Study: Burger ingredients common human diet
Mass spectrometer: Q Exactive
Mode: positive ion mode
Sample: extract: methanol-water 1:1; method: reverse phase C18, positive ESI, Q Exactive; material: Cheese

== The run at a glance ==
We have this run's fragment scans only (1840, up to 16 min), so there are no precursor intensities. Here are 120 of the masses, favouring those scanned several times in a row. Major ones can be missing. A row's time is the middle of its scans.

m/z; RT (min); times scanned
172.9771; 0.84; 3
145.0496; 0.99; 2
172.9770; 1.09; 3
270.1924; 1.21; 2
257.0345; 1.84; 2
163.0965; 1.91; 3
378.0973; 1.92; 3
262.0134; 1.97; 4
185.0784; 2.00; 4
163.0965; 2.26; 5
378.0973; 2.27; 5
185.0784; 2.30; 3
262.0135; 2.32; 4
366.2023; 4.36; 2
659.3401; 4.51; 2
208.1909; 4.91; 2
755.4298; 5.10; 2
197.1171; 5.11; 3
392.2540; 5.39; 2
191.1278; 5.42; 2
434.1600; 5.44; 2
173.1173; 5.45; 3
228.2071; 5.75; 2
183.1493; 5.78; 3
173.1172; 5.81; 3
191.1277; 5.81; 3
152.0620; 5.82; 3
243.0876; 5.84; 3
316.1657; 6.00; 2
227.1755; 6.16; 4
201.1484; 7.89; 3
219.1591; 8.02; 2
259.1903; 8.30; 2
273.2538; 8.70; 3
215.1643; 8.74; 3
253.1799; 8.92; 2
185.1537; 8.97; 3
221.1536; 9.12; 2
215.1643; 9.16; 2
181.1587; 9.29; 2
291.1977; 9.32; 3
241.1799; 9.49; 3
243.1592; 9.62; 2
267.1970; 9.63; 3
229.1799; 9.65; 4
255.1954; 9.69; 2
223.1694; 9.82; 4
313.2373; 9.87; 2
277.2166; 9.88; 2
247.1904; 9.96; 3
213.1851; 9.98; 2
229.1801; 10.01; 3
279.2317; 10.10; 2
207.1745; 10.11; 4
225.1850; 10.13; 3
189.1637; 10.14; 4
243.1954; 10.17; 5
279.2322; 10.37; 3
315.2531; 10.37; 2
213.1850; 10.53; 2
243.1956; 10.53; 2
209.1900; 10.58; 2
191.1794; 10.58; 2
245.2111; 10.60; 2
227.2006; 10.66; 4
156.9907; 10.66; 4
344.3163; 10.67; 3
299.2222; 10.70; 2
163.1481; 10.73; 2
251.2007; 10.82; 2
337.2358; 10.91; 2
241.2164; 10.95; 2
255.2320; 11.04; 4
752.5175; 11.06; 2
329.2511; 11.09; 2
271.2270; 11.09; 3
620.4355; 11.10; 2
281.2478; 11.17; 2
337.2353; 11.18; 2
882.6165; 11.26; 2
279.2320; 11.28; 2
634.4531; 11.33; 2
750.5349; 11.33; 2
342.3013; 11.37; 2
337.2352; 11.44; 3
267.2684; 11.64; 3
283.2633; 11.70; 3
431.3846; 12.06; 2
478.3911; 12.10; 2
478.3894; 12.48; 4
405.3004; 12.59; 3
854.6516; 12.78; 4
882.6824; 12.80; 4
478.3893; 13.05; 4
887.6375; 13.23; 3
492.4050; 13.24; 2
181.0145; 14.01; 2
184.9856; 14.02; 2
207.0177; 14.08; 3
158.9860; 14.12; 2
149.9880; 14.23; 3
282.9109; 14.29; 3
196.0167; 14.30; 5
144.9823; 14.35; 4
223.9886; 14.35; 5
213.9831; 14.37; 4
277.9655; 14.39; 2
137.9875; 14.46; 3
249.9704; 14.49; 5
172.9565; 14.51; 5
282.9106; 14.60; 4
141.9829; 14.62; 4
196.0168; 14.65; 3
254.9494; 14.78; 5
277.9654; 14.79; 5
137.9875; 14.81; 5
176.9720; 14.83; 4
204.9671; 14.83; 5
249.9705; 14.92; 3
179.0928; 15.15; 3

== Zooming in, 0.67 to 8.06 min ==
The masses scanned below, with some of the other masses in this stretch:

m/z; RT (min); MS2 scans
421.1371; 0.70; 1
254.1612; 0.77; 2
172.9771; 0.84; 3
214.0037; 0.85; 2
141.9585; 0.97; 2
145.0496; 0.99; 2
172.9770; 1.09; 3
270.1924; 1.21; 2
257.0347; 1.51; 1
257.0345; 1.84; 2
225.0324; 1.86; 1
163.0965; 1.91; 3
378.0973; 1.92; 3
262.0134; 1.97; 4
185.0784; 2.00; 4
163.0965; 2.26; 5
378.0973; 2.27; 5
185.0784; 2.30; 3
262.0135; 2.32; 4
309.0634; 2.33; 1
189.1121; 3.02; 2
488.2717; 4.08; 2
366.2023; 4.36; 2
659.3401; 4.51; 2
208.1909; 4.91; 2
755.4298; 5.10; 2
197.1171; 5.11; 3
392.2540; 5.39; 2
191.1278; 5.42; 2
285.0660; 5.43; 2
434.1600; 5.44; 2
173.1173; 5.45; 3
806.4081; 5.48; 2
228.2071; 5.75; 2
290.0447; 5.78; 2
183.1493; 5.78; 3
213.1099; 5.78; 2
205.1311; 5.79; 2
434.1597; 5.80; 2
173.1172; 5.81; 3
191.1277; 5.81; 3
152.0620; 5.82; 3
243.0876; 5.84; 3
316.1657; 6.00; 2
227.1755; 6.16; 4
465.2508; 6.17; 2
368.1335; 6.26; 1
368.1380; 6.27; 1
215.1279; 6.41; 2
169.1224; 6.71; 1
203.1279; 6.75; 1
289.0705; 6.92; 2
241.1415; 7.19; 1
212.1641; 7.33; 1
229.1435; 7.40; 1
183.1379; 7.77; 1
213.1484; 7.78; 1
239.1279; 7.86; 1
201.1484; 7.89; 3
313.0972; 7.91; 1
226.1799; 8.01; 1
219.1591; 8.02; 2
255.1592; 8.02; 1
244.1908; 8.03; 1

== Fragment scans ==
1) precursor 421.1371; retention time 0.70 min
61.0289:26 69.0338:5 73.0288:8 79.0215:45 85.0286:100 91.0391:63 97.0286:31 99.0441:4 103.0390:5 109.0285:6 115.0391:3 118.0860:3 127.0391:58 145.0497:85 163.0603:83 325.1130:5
Candidate ion formulas, none certain: C14H29O12S+ 0.08. Low-mass fragments fit 163.0603 C6H11O5+, 145.0497 C6H9O4+, 127.0391 C6H7O3+, 109.0285 C6H5O2+, 103.0390 C4H7O3+, 97.0286 C5H5O2+, 91.0391 C3H7O3+, 85.0286 C4H5O2+, 73.0288 C3H5O2+, 61.0289 C2H5O2+.

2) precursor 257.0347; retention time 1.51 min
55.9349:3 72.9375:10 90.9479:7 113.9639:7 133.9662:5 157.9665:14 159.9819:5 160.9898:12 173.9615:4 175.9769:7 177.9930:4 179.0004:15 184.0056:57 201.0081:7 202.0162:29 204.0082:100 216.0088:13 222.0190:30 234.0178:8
Probably not a sample metabolite as such: iron adduct ion, FeC9H15NO4+.

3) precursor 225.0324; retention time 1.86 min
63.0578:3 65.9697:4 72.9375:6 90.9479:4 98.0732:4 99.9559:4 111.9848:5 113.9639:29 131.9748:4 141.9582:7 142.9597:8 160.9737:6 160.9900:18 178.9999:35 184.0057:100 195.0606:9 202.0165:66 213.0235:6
Probably not a sample metabolite as such: iron adduct ion, FeC8H13N2O2+.

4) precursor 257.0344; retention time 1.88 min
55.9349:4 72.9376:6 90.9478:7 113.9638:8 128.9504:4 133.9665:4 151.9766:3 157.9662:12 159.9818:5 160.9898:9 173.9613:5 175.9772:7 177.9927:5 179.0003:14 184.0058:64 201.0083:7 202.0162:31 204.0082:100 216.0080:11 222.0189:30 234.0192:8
Probably not a sample metabolite as such: iron adduct ion, FeC9H15NO4+.

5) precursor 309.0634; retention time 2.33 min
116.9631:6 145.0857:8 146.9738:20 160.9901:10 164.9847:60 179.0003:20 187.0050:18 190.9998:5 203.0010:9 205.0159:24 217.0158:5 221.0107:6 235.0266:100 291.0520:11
Losses from the precursor: H2O to 291.0520. Low-mass fragments fit 145.0857 C7H13O3+.

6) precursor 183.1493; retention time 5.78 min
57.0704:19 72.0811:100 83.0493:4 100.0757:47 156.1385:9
The ion is C10H19N2O+.
Peak assignments:
- 57.0704 = C4H9+ (loss of C6H10N2O)
- 72.0811 = C4H10N+ (loss of C6H9NO)
- 83.0493 = C5H7O+ (loss of C5H12N2)
- 100.0757 = C5H10NO+ (loss of C5H9N)
- 156.1385 = C9H18NO+ (loss of HCN)

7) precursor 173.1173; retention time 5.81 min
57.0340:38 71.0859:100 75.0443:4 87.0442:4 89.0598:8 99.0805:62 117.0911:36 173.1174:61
The ion is C9H17O3+.
Peak assignments:
- 57.0340 = C3H5O+ (loss of C6H12O2)
- 71.0859 = C5H11+ (loss of C4H6O3)
- 75.0443 = C3H7O2+ (loss of C6H10O)
- 87.0442 = C4H7O2+ (loss of C5H10O)
- 89.0598 = C4H9O2+ (loss of C5H8O)
- 99.0805 = C6H11O+ (loss of C3H6O2)
- 117.0911 = C6H13O2+ (loss of C3H4O)
- 173.1174 = C9H17O3+ (precursor)

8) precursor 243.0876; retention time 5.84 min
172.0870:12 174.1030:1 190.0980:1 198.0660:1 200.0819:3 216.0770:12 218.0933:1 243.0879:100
[M+H]+, C12H10N4O2, Cc1cc2nc3nc(O)nc(O)c3nc2cc1C, lumichrome [level 2].
Peak assignments:
- 172.0870 = C10H10N3+ (loss of C2HNO2)
- 198.0660 = C11H8N3O+ (loss of CH3NO)
- 200.0819 = C11H10N3O+ (loss of HNCO)
- 216.0770 = C11H10N3O2+ (loss of HCN)
- 243.0879 = C12H11N4O2+ (precursor)

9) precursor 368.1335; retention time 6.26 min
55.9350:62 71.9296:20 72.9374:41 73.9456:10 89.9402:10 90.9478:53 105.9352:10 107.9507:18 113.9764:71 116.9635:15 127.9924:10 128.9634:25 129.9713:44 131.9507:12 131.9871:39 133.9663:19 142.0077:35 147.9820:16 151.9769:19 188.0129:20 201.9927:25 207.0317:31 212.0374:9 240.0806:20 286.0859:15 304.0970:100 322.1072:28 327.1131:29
Probably not a sample metabolite as such: iron adduct ion, FeC17H30NO2S+.

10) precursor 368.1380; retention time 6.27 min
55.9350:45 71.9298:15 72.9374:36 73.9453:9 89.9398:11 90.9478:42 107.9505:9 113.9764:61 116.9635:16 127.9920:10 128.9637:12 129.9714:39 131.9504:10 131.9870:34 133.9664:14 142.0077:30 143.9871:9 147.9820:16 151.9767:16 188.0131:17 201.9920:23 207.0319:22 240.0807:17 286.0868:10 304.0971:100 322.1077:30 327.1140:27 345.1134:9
Probably not a sample metabolite as such: iron adduct ion, FeC13H30NO7+.

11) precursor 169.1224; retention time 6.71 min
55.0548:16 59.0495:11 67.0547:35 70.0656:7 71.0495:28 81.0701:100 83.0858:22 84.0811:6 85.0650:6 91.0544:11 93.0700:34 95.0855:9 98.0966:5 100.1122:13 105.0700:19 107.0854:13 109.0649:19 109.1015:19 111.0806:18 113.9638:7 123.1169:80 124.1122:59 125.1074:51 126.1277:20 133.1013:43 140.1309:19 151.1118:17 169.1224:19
The ion is C10H17O2+.
Peak assignments:
- 55.0548 = C4H7+ (loss of C6H10O2)
- 59.0495 = C3H7O+ (loss of C7H10O)
- 67.0547 = C5H7+ (loss of C5H10O2)
- 71.0495 = C4H7O+ (loss of C6H10O)
- 81.0701 = C6H9+ (loss of C4H8O2)
- 83.0858 = C6H11+ (loss of C4H6O2)
- 85.0650 = C5H9O+ (loss of C5H8O)
- 91.0544 = C7H7+
- 93.0700 = C7H9+ (loss of C3H8O2)
- 95.0855 = C7H11+ (loss of C3H6O2)
- 105.0700 = C8H9+
- 107.0854 = C8H11+ (loss of C2H6O2)
- 109.0649 = C7H9O+ (loss of C3H8O)
- 109.1015 = C8H13+ (loss of C2H4O2)
- 111.0806 = C7H11O+ (loss of C3H6O)
- 123.1169 = C9H15+ (loss of CH2O2)
- 133.1013 = C10H13+ (loss of 2 H2O)
- 151.1118 = C10H15O+ (loss of H2O)
- 169.1224 = C10H17O2+ (precursor)

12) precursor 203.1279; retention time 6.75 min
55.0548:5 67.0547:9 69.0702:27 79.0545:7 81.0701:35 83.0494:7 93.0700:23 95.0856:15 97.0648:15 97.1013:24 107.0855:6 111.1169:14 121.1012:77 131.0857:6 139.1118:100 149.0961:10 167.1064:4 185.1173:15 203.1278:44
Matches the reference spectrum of Sebacic acid. Formula C10H18O4, ion [M+H]+, structure O=C(O)CCCCCCCCC(=O)O. In shorthand, FA 10:1;O2.
Peak assignments:
- 55.0548 = C4H7+ (loss of C6H12O4)
- 67.0547 = C5H7+ (loss of C5H12O4)
- 69.0702 = C5H9+ (loss of C5H10O4)
- 79.0545 = C6H7+
- 81.0701 = C6H9+ (loss of C4H10O4)
- 83.0494 = C5H7O+ (loss of C5H12O3)
- 93.0700 = C7H9+
- 95.0856 = C7H11+ (loss of C3H8O4)
- 97.0648 = C6H9O+ (loss of C4H10O3)
- 97.1013 = C7H13+ (loss of C3H6O4)
- 107.0855 = C8H11+
- 111.1169 = C8H15+ (loss of C2H4O4)
- 121.1012 = C9H13+
- 131.0857 = C10H11+
- 139.1118 = C9H15O+ (loss of CH2O2 + H2O)
- 149.0961 = C10H13O+ (loss of 3 H2O)
- 203.1278 = C10H19O4+ (precursor)

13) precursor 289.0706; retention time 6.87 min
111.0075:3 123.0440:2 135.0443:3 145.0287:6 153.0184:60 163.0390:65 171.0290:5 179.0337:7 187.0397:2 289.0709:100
Level 2: Eriodictyol | C15H12O6 | [M+H]+ | O=C1CC(c2ccc(O)c(O)c2)Oc2cc(O)cc(O)c21 Ambiguous: O=C1c2cc(O)cc(O)c2OCC1c1ccc(O)c(O)c1 fits too.
Peak assignments:
- 111.0075 = C5H3O3+ (loss of C10H10O3)
- 123.0440 = C7H7O2+ (loss of C8H6O4)
- 135.0443 = C8H7O2+ (loss of C7H6O4)
- 145.0287 = C9H5O2+ (loss of C6H8O4)
- 153.0184 = C7H5O4+ (loss of C8H8O2)
- 163.0390 = C9H7O3+ (loss of C6H6O3)
- 171.0290 = C7H7O5+ (loss of C8H6O)
- 179.0337 = C9H7O4+ (loss of C6H6O2)
- 187.0397 = C11H7O3+ (loss of C4H6O3)
- 289.0709 = C15H13O6+ (precursor)

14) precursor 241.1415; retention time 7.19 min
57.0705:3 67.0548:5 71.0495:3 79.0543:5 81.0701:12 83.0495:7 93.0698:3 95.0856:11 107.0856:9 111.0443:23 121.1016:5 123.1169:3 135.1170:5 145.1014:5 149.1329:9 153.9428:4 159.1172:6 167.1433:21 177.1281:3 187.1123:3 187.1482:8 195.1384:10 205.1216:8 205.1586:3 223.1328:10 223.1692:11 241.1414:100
Likely formula C11H22O4 ([M+Na]+, ion C11H22NaO4+). This ion alone may not settle the call.
Peak assignments:
- 57.0705 = C4H9+ (loss of C7H13NaO4)
- 67.0548 = C5H7+
- 71.0495 = C4H7O+ (loss of C7H15NaO3)
- 79.0543 = C6H7+
- 81.0701 = C6H9+
- 83.0495 = C5H7O+
- 93.0698 = C7H9+
- 95.0856 = C7H11+
- 107.0856 = C8H11+
- 111.0443 = C6H7O2+
- 121.1016 = C9H13+
- 123.1169 = C9H15+
- 135.1170 = C10H15+
- 145.1014 = C11H13+
- 149.1329 = C11H17+
- 167.1433 = C11H19O+
- 241.1414 = C11H22NaO4+ (precursor)

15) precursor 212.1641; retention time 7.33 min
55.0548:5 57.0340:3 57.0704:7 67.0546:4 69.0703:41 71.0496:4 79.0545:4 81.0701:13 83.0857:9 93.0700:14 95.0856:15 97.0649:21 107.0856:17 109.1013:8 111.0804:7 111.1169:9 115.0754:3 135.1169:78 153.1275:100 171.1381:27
Best ion formula, uncertain: C12H22NO2+.
Peak assignments:
- 55.0548 = C4H7+ (loss of C8H15NO2)
- 57.0704 = C4H9+ (loss of C8H13NO2)
- 69.0703 = C5H9+ (loss of C7H13NO2)
- 71.0496 = C4H7O+ (loss of C8H15NO)
- 79.0545 = C6H7+ (loss of C6H15NO2)
- 81.0701 = C6H9+ (loss of C6H13NO2)
- 83.0857 = C6H11+ (loss of C6H11NO2)
- 93.0700 = C7H9+ (loss of C5H13NO2)
- 95.0856 = C7H11+ (loss of C5H11NO2)
- 97.0649 = C6H9O+ (loss of C6H13NO)
- 107.0856 = C8H11+ (loss of C4H11NO2)
- 109.1013 = C8H13+ (loss of C4H9NO2)
- 111.0804 = C7H11O+ (loss of C5H11NO)
- 111.1169 = C8H15+ (loss of C4H7NO2)
- 135.1169 = C10H15+ (loss of C2H7NO2)
- 153.1275 = C10H17O+ (loss of C2H5NO)
- 171.1381 = C10H19O2+ (loss of C2H3N)

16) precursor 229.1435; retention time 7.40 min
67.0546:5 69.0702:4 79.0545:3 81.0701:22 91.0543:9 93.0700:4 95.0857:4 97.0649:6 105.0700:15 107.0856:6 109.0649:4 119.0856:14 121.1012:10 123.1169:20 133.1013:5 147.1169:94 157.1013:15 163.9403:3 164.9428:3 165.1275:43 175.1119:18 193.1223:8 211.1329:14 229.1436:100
Lipid FA 12:2;O2 (C12H20O4, [M+H]+), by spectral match.
Peak assignments:
- 67.0546 = C5H7+ (loss of C7H14O4)
- 69.0702 = C5H9+ (loss of C7H12O4)
- 79.0545 = C6H7+ (loss of C6H14O4)
- 81.0701 = C6H9+ (loss of C6H12O4)
- 91.0543 = C7H7+
- 93.0700 = C7H9+ (loss of C5H12O4)
- 95.0857 = C7H11+ (loss of C5H10O4)
- 97.0649 = C6H9O+ (loss of C6H12O3)
- 105.0700 = C8H9+
- 107.0856 = C8H11+ (loss of C4H10O4)
- 109.0649 = C7H9O+ (loss of C5H12O3)
- 119.0856 = C9H11+
- 121.1012 = C9H13+ (loss of C3H8O4)
- 123.1169 = C9H15+ (loss of C3H6O4)
- 133.1013 = C10H13+
- 147.1169 = C11H15+
- 157.1013 = C12H13+
- 165.1275 = C11H17O+ (loss of CH2O2 + H2O)
- 175.1119 = C12H15O+ (loss of 3 H2O)
- 193.1223 = C12H17O2+ (loss of 2 H2O)
- 229.1436 = C12H21O4+ (precursor)

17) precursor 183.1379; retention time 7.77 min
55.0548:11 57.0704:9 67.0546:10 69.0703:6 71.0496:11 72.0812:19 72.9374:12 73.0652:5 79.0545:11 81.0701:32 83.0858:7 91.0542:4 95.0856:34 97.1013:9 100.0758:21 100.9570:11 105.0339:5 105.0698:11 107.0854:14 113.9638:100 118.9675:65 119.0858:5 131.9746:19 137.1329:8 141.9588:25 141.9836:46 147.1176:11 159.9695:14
The ion is C11H19O2+. Much of the strong signal is not assigned to this ion.

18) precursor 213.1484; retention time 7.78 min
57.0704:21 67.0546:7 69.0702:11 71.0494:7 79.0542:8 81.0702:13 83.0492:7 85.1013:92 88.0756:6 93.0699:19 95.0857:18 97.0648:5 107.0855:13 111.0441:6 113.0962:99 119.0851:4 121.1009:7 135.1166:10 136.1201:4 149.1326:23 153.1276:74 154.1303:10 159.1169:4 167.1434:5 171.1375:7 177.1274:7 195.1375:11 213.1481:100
The ion is C12H21O3+.
Peak assignments:
- 57.0704 = C4H9+ (loss of C8H12O3)
- 67.0546 = C5H7+ (loss of C7H14O3)
- 69.0702 = C5H9+ (loss of C7H12O3)
- 71.0494 = C4H7O+ (loss of C8H14O2)
- 79.0542 = C6H7+ (loss of C6H14O3)
- 81.0702 = C6H9+ (loss of C6H12O3)
- 83.0492 = C5H7O+ (loss of C7H14O2)
- 85.1013 = C6H13+ (loss of C6H8O3)
- 93.0699 = C7H9+ (loss of C5H12O3)
- 95.0857 = C7H11+ (loss of C5H10O3)
- 97.0648 = C6H9O+ (loss of C6H12O2)
- 107.0855 = C8H11+ (loss of C4H10O3)
- 111.0441 = C6H7O2+ (loss of C6H14O)
- 113.0962 = C7H13O+ (loss of C5H8O2)
- 121.1009 = C9H13+ (loss of C3H8O3)
- 135.1166 = C10H15+ (loss of C2H6O3)
- 149.1326 = C11H17+ (loss of CH2O2 + H2O)
- 153.1276 = C10H17O+ (loss of C2H4O2)
- 159.1169 = C12H15+ (loss of 3 H2O)
- 167.1434 = C11H19O+ (loss of CH2O2)
- 171.1375 = C10H19O2+ (loss of C2H2O)
- 177.1274 = C12H17O+ (loss of 2 H2O)
- 195.1375 = C12H19O2+ (loss of H2O)
- 213.1481 = C12H21O3+ (precursor)

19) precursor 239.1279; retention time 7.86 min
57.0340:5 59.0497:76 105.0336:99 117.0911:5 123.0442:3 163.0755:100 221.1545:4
Likely formula C13H18O4 ([M+H]+, ion C13H19O4+).
Peak assignments:
- 57.0340 = C3H5O+ (loss of C10H14O3)
- 59.0497 = C3H7O+ (loss of C10H12O3)
- 105.0336 = C7H5O+ (loss of C6H14O3)
- 117.0911 = C6H13O2+ (loss of C7H6O2)
- 163.0755 = C10H11O2+ (loss of C3H8O2)
Candidates for C13H18O4 [M+H]+, with the chance of each:
- 2-[2-(2-methoxyethoxy)ethoxy]-1-phenylethanone, COCCOCCOCC(=O)c1ccccc1, p=0.14
- 1-(2-hydroxypropoxy)propan-2-yl benzoate, CC(O)COCC(C)OC(=O)c1ccccc1, p=0.09
- something else, p=0.77

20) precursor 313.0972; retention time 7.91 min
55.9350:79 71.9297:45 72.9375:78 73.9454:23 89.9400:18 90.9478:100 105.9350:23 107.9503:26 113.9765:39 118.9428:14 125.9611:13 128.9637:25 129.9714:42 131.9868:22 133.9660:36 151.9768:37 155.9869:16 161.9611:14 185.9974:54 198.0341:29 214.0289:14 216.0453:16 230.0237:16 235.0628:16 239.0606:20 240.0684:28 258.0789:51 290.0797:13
Probably not a sample metabolite as such: iron adduct ion, FeC13H23NO4+.

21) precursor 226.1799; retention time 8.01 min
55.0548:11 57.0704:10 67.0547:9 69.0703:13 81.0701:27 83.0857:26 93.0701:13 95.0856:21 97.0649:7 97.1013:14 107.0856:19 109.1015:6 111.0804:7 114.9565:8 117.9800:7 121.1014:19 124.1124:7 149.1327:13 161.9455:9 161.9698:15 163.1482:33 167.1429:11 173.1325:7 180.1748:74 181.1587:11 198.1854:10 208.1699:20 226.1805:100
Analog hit: FA 13:1;O2 | [M+H-H2O]+ | delta -0.9840 | +HN -O. That gives C13H24NO2+. The formula is firmer than the structure.
Peak assignments:
- 55.0548 = C4H7+ (loss of C9H17NO2)
- 57.0704 = C4H9+ (loss of C9H15NO2)
- 67.0547 = C5H7+ (loss of C8H17NO2)
- 69.0703 = C5H9+ (loss of C8H15NO2)
- 81.0701 = C6H9+ (loss of C7H15NO2)
- 83.0857 = C6H11+ (loss of C7H13NO2)
- 93.0701 = C7H9+ (loss of C6H15NO2)
- 95.0856 = C7H11+ (loss of C6H13NO2)
- 97.0649 = C6H9O+ (loss of C7H15NO)
- 97.1013 = C7H13+ (loss of C6H11NO2)
- 107.0856 = C8H11+ (loss of C5H13NO2)
- 109.1015 = C8H13+ (loss of C5H11NO2)
- 111.0804 = C7H11O+ (loss of C6H13NO)
- 121.1014 = C9H13+ (loss of C4H11NO2)
- 124.1124 = C8H14N+ (loss of C5H10O2)
- 163.1482 = C12H19+ (loss of CH5NO2)
- 180.1748 = C12H22N+ (loss of CH2O2)
- 181.1587 = C12H21O+ (loss of CH3NO)
- 226.1805 = C13H24NO2+ (precursor)

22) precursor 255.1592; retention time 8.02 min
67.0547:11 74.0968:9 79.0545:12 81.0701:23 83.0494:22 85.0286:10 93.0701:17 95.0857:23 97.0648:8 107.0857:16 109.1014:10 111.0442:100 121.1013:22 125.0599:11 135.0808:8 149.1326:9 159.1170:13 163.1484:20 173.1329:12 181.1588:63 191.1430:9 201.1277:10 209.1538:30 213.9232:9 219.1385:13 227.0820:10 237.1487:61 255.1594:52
The ion is C14H23O4+.
Peak assignments:
- 67.0547 = C5H7+ (loss of C9H16O4)
- 79.0545 = C6H7+ (loss of C8H16O4)
- 81.0701 = C6H9+ (loss of C8H14O4)
- 83.0494 = C5H7O+ (loss of C9H16O3)
- 85.0286 = C4H5O2+ (loss of C10H18O2)
- 93.0701 = C7H9+ (loss of C7H14O4)
- 95.0857 = C7H11+ (loss of C7H12O4)
- 97.0648 = C6H9O+ (loss of C8H14O3)
- 107.0857 = C8H11+ (loss of C6H12O4)
- 109.1014 = C8H13+ (loss of C6H10O4)
- 111.0442 = C6H7O2+ (loss of C8H16O2)
- 121.1013 = C9H13+ (loss of C5H10O4)
- 125.0599 = C7H9O2+ (loss of C7H14O2)
- 135.0808 = C9H11O+ (loss of C5H12O3)
- 149.1326 = C11H17+ (loss of C3H6O4)
- 159.1170 = C12H15+
- 163.1484 = C12H19+ (loss of C2H4O4)
- 173.1329 = C13H17+
- 181.1588 = C12H21O+ (loss of C2H2O3)
- 191.1430 = C13H19O+ (loss of CH2O2 + H2O)
- 201.1277 = C14H17O+ (loss of 3 H2O)
- 209.1538 = C13H21O2+ (loss of CH2O2)
- 219.1385 = C14H19O2+ (loss of 2 H2O)
- 237.1487 = C14H21O3+ (loss of H2O)
- 255.1594 = C14H23O4+ (precursor)

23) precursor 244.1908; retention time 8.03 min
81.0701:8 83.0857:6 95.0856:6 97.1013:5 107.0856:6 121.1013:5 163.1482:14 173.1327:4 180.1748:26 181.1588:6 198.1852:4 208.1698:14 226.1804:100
Likely formula C13H25NO3 ([M+H]+, ion C13H26NO3+).
Peak assignments:
- 81.0701 = C6H9+ (loss of C7H17NO3)
- 83.0857 = C6H11+ (loss of C7H15NO3)
- 95.0856 = C7H11+ (loss of C6H15NO3)
- 97.1013 = C7H13+ (loss of C6H13NO3)
- 107.0856 = C8H11+
- 121.1013 = C9H13+
- 163.1482 = C12H19+
- 180.1748 = C12H22N+ (loss of CH2O2 + H2O)
- 181.1588 = C12H21O+ (loss of CH5NO2)
- 198.1852 = C12H24NO+ (loss of CH2O2)
- 208.1698 = C13H22NO+ (loss of 2 H2O)
- 226.1804 = C13H24NO2+ (loss of H2O)
Candidates for C13H25NO3 [M+H]+, with the chance of each:
- 13-amino-13-oxotridecanoic acid, NC(=O)CCCCCCCCCCCC(=O)O (in silico), p=0.21
- something else, p=0.79

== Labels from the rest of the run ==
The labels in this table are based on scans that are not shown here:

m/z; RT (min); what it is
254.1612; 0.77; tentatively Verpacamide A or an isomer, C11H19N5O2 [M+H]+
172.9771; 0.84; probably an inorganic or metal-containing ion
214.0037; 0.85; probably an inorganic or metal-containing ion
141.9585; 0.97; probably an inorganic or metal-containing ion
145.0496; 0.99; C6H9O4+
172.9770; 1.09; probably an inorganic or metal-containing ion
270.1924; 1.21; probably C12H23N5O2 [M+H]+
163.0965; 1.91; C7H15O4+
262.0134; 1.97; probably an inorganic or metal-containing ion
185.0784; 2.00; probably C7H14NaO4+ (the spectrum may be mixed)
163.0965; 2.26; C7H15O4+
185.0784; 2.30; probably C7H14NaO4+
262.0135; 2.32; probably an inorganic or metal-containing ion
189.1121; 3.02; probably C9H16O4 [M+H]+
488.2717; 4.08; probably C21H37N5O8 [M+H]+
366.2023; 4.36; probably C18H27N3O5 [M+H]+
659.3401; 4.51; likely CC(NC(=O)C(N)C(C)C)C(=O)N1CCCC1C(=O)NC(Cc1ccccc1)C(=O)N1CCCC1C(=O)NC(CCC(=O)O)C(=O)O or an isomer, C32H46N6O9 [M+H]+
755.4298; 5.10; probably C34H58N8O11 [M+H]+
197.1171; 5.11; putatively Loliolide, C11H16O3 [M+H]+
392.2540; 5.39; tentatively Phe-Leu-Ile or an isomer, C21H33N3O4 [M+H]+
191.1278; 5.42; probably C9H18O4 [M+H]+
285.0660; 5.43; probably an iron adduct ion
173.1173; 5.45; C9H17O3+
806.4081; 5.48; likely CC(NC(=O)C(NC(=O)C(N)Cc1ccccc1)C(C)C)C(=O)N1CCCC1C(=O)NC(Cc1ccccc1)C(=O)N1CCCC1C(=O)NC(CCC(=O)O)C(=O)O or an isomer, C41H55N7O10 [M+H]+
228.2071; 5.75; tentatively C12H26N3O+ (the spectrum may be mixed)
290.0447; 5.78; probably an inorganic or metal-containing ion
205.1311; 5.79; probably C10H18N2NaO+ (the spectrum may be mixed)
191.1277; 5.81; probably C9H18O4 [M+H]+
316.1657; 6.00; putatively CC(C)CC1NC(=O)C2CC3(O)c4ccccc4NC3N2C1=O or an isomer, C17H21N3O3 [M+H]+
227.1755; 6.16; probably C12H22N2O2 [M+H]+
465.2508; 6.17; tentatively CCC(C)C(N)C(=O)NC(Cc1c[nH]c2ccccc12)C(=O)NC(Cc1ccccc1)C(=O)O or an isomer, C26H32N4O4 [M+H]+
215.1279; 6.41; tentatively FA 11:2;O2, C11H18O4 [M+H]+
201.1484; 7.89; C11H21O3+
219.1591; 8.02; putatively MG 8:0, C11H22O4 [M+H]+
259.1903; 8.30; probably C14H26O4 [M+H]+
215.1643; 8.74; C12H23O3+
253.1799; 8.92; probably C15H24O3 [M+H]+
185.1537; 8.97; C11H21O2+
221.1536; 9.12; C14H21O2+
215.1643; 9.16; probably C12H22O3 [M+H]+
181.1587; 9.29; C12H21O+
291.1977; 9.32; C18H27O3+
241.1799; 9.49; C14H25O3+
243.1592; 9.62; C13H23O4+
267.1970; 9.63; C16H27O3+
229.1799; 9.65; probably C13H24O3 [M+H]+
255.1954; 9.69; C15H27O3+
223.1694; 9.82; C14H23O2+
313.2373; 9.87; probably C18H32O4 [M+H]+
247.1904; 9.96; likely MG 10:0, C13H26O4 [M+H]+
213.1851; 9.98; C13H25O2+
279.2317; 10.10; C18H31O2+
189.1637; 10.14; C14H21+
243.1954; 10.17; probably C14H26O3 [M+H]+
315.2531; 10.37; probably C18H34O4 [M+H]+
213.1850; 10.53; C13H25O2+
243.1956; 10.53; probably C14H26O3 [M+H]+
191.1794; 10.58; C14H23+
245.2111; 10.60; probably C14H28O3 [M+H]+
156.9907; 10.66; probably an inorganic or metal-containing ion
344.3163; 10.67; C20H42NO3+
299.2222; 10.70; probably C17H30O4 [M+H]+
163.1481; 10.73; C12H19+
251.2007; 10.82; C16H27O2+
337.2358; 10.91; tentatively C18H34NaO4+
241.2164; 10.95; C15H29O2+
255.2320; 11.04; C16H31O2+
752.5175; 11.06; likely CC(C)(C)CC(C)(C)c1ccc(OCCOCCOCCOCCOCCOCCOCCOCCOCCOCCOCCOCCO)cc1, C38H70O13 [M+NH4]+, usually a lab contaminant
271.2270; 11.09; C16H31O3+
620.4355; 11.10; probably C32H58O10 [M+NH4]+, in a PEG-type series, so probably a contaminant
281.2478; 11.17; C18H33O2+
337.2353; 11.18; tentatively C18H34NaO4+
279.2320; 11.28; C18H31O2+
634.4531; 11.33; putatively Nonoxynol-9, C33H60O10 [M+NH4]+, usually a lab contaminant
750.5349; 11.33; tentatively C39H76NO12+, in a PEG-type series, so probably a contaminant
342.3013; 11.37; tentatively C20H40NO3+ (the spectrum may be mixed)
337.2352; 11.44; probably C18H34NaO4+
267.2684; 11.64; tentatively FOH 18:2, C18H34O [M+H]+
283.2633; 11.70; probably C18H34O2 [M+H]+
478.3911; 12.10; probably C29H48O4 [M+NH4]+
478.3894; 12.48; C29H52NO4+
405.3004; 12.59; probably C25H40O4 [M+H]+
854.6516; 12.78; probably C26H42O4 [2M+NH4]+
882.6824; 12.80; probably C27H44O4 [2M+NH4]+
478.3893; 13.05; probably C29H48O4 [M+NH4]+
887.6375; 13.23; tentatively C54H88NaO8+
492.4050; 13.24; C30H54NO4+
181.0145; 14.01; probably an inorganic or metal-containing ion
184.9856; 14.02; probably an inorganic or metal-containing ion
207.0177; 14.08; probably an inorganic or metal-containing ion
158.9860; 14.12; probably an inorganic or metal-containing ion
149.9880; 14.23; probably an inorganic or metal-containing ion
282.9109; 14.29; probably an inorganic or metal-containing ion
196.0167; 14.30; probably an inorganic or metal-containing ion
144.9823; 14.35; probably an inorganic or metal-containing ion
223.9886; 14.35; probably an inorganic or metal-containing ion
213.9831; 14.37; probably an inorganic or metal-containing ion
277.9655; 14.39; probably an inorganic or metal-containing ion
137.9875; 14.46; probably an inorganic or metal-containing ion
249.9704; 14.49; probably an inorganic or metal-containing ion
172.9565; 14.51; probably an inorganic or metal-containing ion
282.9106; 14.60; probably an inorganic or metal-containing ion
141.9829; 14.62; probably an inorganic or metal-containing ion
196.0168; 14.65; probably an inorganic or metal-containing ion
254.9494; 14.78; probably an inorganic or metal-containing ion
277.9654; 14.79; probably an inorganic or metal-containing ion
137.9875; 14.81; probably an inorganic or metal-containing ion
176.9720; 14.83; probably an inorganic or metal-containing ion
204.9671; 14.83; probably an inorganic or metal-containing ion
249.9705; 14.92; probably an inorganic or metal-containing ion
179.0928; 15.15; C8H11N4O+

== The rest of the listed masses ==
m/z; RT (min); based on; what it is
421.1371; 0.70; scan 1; no label
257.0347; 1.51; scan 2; probably an iron adduct ion
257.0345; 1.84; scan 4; probably an iron adduct ion
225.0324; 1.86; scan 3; probably an iron adduct ion
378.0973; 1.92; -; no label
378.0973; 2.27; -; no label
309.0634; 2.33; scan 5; no label
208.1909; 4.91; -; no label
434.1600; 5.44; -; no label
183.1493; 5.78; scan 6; C10H19N2O+
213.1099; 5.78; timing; probably [M+Na]+ of the molecule that gives 191.1277 (C9H18O4)
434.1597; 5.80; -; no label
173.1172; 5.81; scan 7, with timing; probably [M+H-H2O]+ of the molecule that gives 191.1277 (C9H18O4)
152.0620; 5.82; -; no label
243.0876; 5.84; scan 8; putatively lumichrome, C12H10N4O2 [M+H]+
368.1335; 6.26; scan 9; probably an iron adduct ion
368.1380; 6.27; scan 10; probably an iron adduct ion
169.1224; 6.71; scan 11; C10H17O2+
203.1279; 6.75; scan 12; putatively Sebacic acid, C10H18O4 [M+H]+
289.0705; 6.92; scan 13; putatively Eriodictyol or an isomer, C15H12O6 [M+H]+
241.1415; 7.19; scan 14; probably C11H22O4 [M+Na]+
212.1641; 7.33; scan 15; tentatively C12H22NO2+
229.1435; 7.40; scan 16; putatively FA 12:2;O2, C12H20O4 [M+H]+
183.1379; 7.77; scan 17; probably C11H19O2+ (the spectrum may be mixed)
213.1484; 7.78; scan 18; C12H21O3+
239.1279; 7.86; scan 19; probably C13H18O4 [M+H]+
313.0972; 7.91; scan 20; probably an iron adduct ion
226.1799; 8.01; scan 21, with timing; probably [M+H-H2O]+ of the molecule that gives 244.1908 (C13H25NO3)
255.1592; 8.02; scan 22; C14H23O4+
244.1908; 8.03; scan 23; probably C13H25NO3 [M+H]+
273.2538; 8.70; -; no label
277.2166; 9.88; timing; probably [M+H-2H2O]+ of the molecule that gives 313.2373 (C18H32O4)
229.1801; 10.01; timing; probably [M+H-H2O]+ of the molecule that gives 247.1904 (likely MG 10:0)
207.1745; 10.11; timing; probably [M+H-2H2O]+ of the molecule that gives 243.1954 (C14H26O3)
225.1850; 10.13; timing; probably [M+H-H2O]+ of the molecule that gives 243.1954 (C14H26O3)
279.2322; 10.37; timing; probably [M+H-2H2O]+ of the molecule that gives 315.2531 (C18H34O4)
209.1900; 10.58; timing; probably [M+H-2H2O]+ of the molecule that gives 245.2111 (C14H28O3)
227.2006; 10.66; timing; probably [M+H-H2O]+ of the molecule that gives 245.2111 (C14H28O3)
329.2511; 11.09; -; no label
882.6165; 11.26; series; probably an ethoxylated polymer, one of a series 44.026 Da apart in neutral mass
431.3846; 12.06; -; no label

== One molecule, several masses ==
- At 5.81 min, 3 masses probably come from one molecule, C9H18O4: 191.1277 [M+H]+, 213.1099 [M+Na]+ and 173.1172 [M+H-H2O]+.
- At 8.03 min, 2 masses probably come from one molecule, C13H25NO3: 244.1908 [M+H]+ and 226.1799 [M+H-H2O]+.
- At 9.87 min, 2 masses probably come from one molecule, C18H32O4: 313.2373 [M+H]+ and 277.2166 [M+H-2H2O]+.
- At 9.96 min, 2 masses probably come from one molecule, likely MG 10:0 (C13H26O4): 247.1904 [M+H]+ and 229.1801 [M+H-H2O]+.
- At 10.17 min, 3 masses probably come from one molecule, C14H26O3: 243.1954 [M+H]+, 225.1850 [M+H-H2O]+ and 207.1745 [M+H-2H2O]+.
- At 10.37 min, 2 masses probably come from one molecule, C18H34O4: 315.2531 [M+H]+ and 279.2322 [M+H-2H2O]+.
- At 10.60 min, 3 masses probably come from one molecule, C14H28O3: 245.2111 [M+H]+, 227.2006 [M+H-H2O]+ and 209.1900 [M+H-2H2O]+.